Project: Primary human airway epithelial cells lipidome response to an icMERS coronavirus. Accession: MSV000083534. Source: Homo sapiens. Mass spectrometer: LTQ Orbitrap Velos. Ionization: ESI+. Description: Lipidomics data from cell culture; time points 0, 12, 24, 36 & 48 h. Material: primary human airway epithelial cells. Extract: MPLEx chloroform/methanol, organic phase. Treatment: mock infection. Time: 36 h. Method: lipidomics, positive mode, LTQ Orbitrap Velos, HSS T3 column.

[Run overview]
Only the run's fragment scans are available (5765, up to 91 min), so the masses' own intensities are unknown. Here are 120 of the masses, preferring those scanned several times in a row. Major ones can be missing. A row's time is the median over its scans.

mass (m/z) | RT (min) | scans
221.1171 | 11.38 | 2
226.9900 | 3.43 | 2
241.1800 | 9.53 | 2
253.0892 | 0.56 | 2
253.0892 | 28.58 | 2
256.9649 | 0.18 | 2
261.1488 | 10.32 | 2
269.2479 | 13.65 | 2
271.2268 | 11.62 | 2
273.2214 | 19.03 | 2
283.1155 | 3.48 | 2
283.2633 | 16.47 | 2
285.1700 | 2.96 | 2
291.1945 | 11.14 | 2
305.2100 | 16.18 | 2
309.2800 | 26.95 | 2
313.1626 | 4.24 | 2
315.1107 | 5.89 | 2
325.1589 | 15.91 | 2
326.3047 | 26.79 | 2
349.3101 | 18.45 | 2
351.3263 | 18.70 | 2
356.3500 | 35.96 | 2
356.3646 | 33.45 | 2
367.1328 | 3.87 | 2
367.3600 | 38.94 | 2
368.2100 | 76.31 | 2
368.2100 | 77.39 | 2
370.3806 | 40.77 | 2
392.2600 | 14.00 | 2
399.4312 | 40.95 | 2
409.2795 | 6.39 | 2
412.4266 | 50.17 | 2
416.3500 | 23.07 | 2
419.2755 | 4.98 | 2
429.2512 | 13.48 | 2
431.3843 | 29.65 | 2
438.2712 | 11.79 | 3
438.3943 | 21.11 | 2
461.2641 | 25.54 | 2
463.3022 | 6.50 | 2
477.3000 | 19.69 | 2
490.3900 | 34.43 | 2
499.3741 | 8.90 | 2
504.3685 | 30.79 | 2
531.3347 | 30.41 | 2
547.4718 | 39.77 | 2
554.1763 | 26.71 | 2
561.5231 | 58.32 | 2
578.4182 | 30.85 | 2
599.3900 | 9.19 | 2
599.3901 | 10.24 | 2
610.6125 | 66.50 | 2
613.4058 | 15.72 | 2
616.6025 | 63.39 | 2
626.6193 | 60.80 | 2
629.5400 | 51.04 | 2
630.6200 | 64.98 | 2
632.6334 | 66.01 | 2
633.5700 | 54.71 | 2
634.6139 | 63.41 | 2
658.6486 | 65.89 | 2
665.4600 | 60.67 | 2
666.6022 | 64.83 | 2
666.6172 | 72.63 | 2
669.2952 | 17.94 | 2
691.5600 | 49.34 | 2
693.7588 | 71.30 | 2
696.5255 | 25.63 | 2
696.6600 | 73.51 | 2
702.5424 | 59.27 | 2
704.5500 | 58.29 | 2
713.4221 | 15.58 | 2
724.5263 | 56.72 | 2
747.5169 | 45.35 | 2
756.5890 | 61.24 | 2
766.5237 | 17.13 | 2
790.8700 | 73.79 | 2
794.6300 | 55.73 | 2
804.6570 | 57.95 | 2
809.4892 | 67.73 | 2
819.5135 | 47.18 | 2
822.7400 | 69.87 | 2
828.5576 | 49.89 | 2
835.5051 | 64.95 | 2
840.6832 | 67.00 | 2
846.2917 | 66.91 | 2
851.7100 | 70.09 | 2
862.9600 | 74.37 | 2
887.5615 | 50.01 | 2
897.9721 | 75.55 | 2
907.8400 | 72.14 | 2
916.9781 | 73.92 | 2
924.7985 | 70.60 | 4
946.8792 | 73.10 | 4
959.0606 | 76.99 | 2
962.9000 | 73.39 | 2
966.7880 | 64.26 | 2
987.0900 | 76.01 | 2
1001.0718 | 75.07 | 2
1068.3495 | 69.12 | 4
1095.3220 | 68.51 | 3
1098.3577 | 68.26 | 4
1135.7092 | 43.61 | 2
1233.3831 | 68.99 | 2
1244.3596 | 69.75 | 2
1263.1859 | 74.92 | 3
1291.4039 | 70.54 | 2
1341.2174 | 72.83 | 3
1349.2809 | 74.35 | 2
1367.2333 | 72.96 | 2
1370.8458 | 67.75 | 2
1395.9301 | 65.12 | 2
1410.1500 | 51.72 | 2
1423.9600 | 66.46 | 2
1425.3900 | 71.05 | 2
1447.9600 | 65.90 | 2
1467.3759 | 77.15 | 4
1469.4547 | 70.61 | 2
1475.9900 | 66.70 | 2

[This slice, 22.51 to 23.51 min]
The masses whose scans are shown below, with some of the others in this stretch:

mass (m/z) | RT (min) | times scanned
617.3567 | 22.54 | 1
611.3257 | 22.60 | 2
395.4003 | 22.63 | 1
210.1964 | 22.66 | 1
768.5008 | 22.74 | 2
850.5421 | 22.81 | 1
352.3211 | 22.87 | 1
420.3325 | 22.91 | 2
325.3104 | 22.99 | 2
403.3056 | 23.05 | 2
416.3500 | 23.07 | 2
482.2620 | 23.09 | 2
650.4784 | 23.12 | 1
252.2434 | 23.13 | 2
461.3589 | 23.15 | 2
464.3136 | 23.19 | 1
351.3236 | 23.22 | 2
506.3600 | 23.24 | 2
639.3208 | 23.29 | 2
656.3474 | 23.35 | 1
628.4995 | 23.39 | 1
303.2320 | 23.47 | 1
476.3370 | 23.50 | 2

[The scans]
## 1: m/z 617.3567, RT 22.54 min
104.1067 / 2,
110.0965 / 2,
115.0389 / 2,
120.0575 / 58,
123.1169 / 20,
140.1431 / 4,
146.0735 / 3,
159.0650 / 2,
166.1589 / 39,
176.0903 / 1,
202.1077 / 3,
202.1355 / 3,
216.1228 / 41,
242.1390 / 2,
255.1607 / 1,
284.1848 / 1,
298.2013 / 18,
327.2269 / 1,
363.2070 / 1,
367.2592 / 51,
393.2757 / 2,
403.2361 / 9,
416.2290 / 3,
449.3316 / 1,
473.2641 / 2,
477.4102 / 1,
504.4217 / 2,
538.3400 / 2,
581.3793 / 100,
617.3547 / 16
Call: Neutral losses: HCl to 581.3793. Small ions: 166.1589 C11H20N+, 123.1169 C9H15+. No confident formula. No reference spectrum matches.

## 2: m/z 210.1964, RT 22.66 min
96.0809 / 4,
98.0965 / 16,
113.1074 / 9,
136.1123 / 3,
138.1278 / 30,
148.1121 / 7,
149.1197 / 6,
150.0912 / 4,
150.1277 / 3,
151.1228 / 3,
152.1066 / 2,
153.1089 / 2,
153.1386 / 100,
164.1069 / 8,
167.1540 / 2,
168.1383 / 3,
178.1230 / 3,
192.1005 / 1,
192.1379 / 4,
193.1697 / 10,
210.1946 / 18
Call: Likely formula C12H23N3 ([M+H]+, ion C12H24N3+).
Annotated peaks: 96.0809 C6H10N+ | 98.0965 C6H12N+ | 113.1074 C6H13N2+ loss of C6H11N | 138.1278 C9H16N+ loss of C3H8N2 | 153.1386 C9H17N2+ loss of C3H7N | 193.1697 C12H21N2+ loss of NH3 | 210.1946 C12H24N3+ (precursor)

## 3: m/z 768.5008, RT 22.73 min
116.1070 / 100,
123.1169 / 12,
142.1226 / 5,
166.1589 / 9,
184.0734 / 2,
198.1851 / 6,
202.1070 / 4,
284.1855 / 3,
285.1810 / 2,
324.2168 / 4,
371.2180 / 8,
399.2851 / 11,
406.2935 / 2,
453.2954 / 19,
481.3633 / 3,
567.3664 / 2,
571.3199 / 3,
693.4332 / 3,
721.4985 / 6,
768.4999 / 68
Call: Small ions: 166.1589 C11H20N+, 123.1169 C9H15+. No confident formula. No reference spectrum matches.

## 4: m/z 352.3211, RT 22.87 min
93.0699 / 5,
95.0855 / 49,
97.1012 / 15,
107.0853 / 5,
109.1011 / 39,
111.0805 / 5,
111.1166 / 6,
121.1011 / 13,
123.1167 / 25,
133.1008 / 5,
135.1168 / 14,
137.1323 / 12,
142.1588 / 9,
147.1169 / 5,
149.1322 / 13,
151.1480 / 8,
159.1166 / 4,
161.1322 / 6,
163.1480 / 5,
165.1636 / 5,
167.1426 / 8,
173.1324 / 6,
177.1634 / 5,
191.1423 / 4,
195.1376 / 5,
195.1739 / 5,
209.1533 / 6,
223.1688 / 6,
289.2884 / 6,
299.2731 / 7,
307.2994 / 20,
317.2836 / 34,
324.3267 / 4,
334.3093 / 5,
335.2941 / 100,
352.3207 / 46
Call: Composition C22H42NO2+; not identified further.
Annotated peaks: 93.0699 C7H9+ | 95.0855 C7H11+ | 97.1012 C7H13+ | 107.0853 C8H11+ | 109.1011 C8H13+ | 111.0805 C7H11O+ | 111.1166 C8H15+ | 121.1011 C9H13+ | 123.1167 C9H15+ | 133.1008 C10H13+ | 135.1168 C10H15+ | 137.1323 C10H17+ | 142.1588 C9H20N+ | 147.1169 C11H15+ | 149.1322 C11H17+ | 151.1480 C11H19+ | 159.1166 C12H15+ | 161.1322 C12H17+ | 163.1480 C12H19+ | 165.1636 C12H21+ | 167.1426 C11H19O+ | 173.1324 C13H17+ | 177.1634 C13H21+ | 191.1423 C13H19O+ | 195.1376 C12H19O2+ | 195.1739 C13H23O+ | 209.1533 C13H21O2+ | 223.1688 C14H23O2+ | 289.2884 C21H37+ loss of CH5NO2 | 299.2731 C22H35+ loss of 2 H2O + NH3 | 307.2994 C21H39O+ loss of CH3NO | 317.2836 C22H37O+ loss of H2O + NH3 | 334.3093 C22H40NO+ loss of H2O | 335.2941 C22H39O2+ loss of NH3 | 352.3207 C22H42NO2+ (precursor)

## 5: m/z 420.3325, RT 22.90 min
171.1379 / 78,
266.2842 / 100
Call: Best ion formula, uncertain: C22H46NO6+.
Annotated peaks: 171.1379 C10H19O2+ | 266.2842 C18H36N+

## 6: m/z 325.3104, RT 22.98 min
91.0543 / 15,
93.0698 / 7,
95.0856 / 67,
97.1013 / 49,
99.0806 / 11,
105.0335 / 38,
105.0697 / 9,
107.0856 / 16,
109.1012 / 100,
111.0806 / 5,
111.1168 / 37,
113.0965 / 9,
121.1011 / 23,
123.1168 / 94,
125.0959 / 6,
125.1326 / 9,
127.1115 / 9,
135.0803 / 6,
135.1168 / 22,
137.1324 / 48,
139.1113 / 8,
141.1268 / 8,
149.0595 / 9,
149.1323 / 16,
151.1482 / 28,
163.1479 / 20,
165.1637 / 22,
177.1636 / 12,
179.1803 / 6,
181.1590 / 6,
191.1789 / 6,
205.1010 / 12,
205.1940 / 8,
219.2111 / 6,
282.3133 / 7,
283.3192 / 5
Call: Likely formula C21H40O2 ([M+H]+, ion C21H41O2+).
Annotated peaks: 91.0543 C7H7+ | 93.0698 C7H9+ | 95.0856 C7H11+ | 97.1013 C7H13+ | 99.0806 C6H11O+ | 105.0697 C8H9+ | 107.0856 C8H11+ | 109.1012 C8H13+ | 111.0806 C7H11O+ | 111.1168 C8H15+ | 113.0965 C7H13O+ | 121.1011 C9H13+ | 123.1168 C9H15+ | 125.0959 C8H13O+ | 125.1326 C9H17+ | 127.1115 C8H15O+ | 135.1168 C10H15+ | 137.1324 C10H17+ | 139.1113 C9H15O+ | 141.1268 C9H17O+ | 149.1323 C11H17+ | 151.1482 C11H19+ | 163.1479 C12H19+ | 165.1637 C12H21+ | 177.1636 C13H21+ | 179.1803 C13H23+ | 181.1590 C12H21O+

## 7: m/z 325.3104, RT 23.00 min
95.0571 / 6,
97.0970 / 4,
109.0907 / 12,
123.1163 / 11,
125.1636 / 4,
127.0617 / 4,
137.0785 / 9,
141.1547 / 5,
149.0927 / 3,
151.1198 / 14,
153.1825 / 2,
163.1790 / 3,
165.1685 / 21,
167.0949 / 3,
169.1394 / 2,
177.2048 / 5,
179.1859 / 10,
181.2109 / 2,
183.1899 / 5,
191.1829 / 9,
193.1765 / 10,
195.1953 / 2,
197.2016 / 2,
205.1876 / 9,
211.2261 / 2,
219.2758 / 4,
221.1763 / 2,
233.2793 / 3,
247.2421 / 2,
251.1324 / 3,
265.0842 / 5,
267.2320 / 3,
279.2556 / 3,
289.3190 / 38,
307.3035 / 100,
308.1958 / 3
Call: Composition C21H41O2+; not identified further. This scan alone may not settle the call.

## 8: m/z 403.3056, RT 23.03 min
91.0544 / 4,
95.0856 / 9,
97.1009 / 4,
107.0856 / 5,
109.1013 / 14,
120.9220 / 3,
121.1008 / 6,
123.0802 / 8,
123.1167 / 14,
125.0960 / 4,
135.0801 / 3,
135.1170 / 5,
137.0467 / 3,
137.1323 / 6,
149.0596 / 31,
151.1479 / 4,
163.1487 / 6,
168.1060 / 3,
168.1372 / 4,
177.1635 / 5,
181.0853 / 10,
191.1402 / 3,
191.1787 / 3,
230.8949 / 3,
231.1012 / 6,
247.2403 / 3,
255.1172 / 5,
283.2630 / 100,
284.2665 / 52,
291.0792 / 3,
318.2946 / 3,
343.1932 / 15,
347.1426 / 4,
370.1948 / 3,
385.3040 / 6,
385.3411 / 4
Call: Small ions: 163.1487 C12H19+, 137.1323 C10H17+, 123.1167 C9H15+, 121.1008 C9H13+, 109.1013 C8H13+, 107.0856 C8H11+, 95.0856 C7H11+. No confident formula. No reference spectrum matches.

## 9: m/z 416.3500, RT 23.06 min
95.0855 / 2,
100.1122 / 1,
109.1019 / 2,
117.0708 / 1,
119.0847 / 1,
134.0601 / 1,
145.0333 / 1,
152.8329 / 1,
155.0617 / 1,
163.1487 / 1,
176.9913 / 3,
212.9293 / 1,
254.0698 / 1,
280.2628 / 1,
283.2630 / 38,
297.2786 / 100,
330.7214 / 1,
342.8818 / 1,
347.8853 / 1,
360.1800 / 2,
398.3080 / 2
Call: Tentative formulas, best first: C27H46NO2+, score 0.56. If right, neutral C27H45NO2, [M+H]+. If C27H46NO2+: peaks explained: 297.2786 C19H37O2+, 283.2630 C18H35O2+. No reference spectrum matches.

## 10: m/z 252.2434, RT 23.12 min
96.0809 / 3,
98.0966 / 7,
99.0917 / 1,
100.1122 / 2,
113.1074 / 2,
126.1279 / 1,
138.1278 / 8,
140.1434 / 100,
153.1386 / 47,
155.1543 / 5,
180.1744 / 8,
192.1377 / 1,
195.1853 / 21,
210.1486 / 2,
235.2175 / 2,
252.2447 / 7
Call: Likely formula C15H29N3 ([M+H]+, ion C15H30N3+).
Annotated peaks: 98.0966 C6H12N+ | 138.1278 C9H16N+ | 140.1434 C9H18N+ | 153.1386 C9H17N2+ loss of C6H13N | 155.1543 C9H19N2+ loss of C6H11N | 180.1744 C12H22N+ loss of C3H8N2 | 195.1853 C12H23N2+ loss of C3H7N | 252.2447 C15H30N3+ (precursor)

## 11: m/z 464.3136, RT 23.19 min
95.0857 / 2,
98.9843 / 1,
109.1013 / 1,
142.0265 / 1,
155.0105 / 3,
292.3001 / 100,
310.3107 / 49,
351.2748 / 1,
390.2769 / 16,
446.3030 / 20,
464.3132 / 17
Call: [M+H]+ of LPE O-18:2, C23H46NO6P.
Annotated peaks: 292.3001 C20H38N+ | 310.3107 C20H40NO+ | 390.2769 C20H41NO4P+ loss of C3H6O2 | 446.3030 C23H45NO5P+ loss of H2O | 464.3132 C23H47NO6P+ (precursor)

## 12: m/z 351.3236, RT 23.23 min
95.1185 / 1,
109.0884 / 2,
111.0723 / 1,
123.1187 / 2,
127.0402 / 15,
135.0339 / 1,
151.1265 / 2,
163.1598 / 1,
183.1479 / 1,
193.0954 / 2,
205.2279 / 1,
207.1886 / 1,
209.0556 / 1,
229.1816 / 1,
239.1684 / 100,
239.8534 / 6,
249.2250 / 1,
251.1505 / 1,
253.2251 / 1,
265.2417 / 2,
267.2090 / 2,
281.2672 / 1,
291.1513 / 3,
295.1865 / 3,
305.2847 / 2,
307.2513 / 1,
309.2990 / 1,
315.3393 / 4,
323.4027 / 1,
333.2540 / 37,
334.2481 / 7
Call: Best ion formula, uncertain: C19H39N6+. This scan alone may not settle the call. Some main peaks are unassigned, so the spectrum may be mixed.

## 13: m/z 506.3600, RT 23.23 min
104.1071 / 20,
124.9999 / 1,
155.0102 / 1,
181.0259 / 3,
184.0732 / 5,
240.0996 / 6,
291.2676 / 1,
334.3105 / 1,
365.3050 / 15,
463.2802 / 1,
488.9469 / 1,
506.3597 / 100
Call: Likely formula C26H52NO6P ([M+H]+, ion C26H53NO6P+). Likely class: Glycerophospholipids.
Annotated peaks: 104.1071 C5H14NO+ | 124.9999 C2H6O4P+ | 181.0259 C5H10O5P+ | 184.0732 C5H15NO4P+ | 240.0996 C8H19NO5P+ | 334.3105 C22H40NO+ | 365.3050 C23H41O3+ | 506.3597 C26H53NO6P+ (precursor)

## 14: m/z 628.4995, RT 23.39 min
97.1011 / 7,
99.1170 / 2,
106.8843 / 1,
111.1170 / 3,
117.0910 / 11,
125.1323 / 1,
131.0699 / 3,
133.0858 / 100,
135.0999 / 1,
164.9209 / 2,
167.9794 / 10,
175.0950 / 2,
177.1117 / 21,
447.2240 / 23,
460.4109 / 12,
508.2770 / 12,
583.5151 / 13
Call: Likely formula C32H66O10 ([M+NH4]+, ion C32H70NO10+).
Structure candidates for C32H66O10 [M+NH4]+, most likely first: CCCCCCCCCCCCCCOCCOCCOCCOCCOCCOCCOCCOCCOCCO 0.50 | none of these 0.50
Annotated peaks: 97.1011 C7H13+ | 117.0910 C6H13O2+ | 133.0858 C6H13O3+ | 177.1117 C8H17O4+

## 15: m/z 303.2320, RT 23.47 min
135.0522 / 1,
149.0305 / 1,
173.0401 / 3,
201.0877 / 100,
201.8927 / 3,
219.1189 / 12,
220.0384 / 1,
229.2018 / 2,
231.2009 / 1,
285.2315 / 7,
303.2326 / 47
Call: Best ion formula, uncertain: C20H31O2+. This scan alone may not settle the call. Some main peaks are unassigned, so the spectrum may be mixed.

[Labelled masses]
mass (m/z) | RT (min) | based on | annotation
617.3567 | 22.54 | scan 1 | unassigned
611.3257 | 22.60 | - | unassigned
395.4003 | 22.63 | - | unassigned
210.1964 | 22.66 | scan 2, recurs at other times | probably C12H23N3 [M+H]+ (perhaps background, or a peak's tail)
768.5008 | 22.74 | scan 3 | unassigned
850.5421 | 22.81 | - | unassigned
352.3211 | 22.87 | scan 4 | C22H42NO2+
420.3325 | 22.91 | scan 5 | tentatively C22H46NO6+
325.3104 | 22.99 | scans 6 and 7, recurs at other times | probably C21H40O2 [M+H]+ (perhaps background, or a peak's tail)
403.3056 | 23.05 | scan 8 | unassigned
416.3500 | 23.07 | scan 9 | unassigned
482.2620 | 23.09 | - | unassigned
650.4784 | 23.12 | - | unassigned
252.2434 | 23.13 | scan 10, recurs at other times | probably C15H29N3 [M+H]+ (perhaps background, or a peak's tail)
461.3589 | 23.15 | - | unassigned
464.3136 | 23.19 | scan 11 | LPE O-18:2, C23H46NO6P [M+H]+
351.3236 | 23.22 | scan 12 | tentatively C19H39N6+ (the spectrum may be mixed)
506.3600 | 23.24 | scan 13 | probably C26H52NO6P [M+H]+
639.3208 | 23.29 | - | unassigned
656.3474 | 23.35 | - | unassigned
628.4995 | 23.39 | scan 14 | probably C32H66O10 [M+NH4]+
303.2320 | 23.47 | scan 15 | tentatively C20H31O2+ (the spectrum may be mixed)
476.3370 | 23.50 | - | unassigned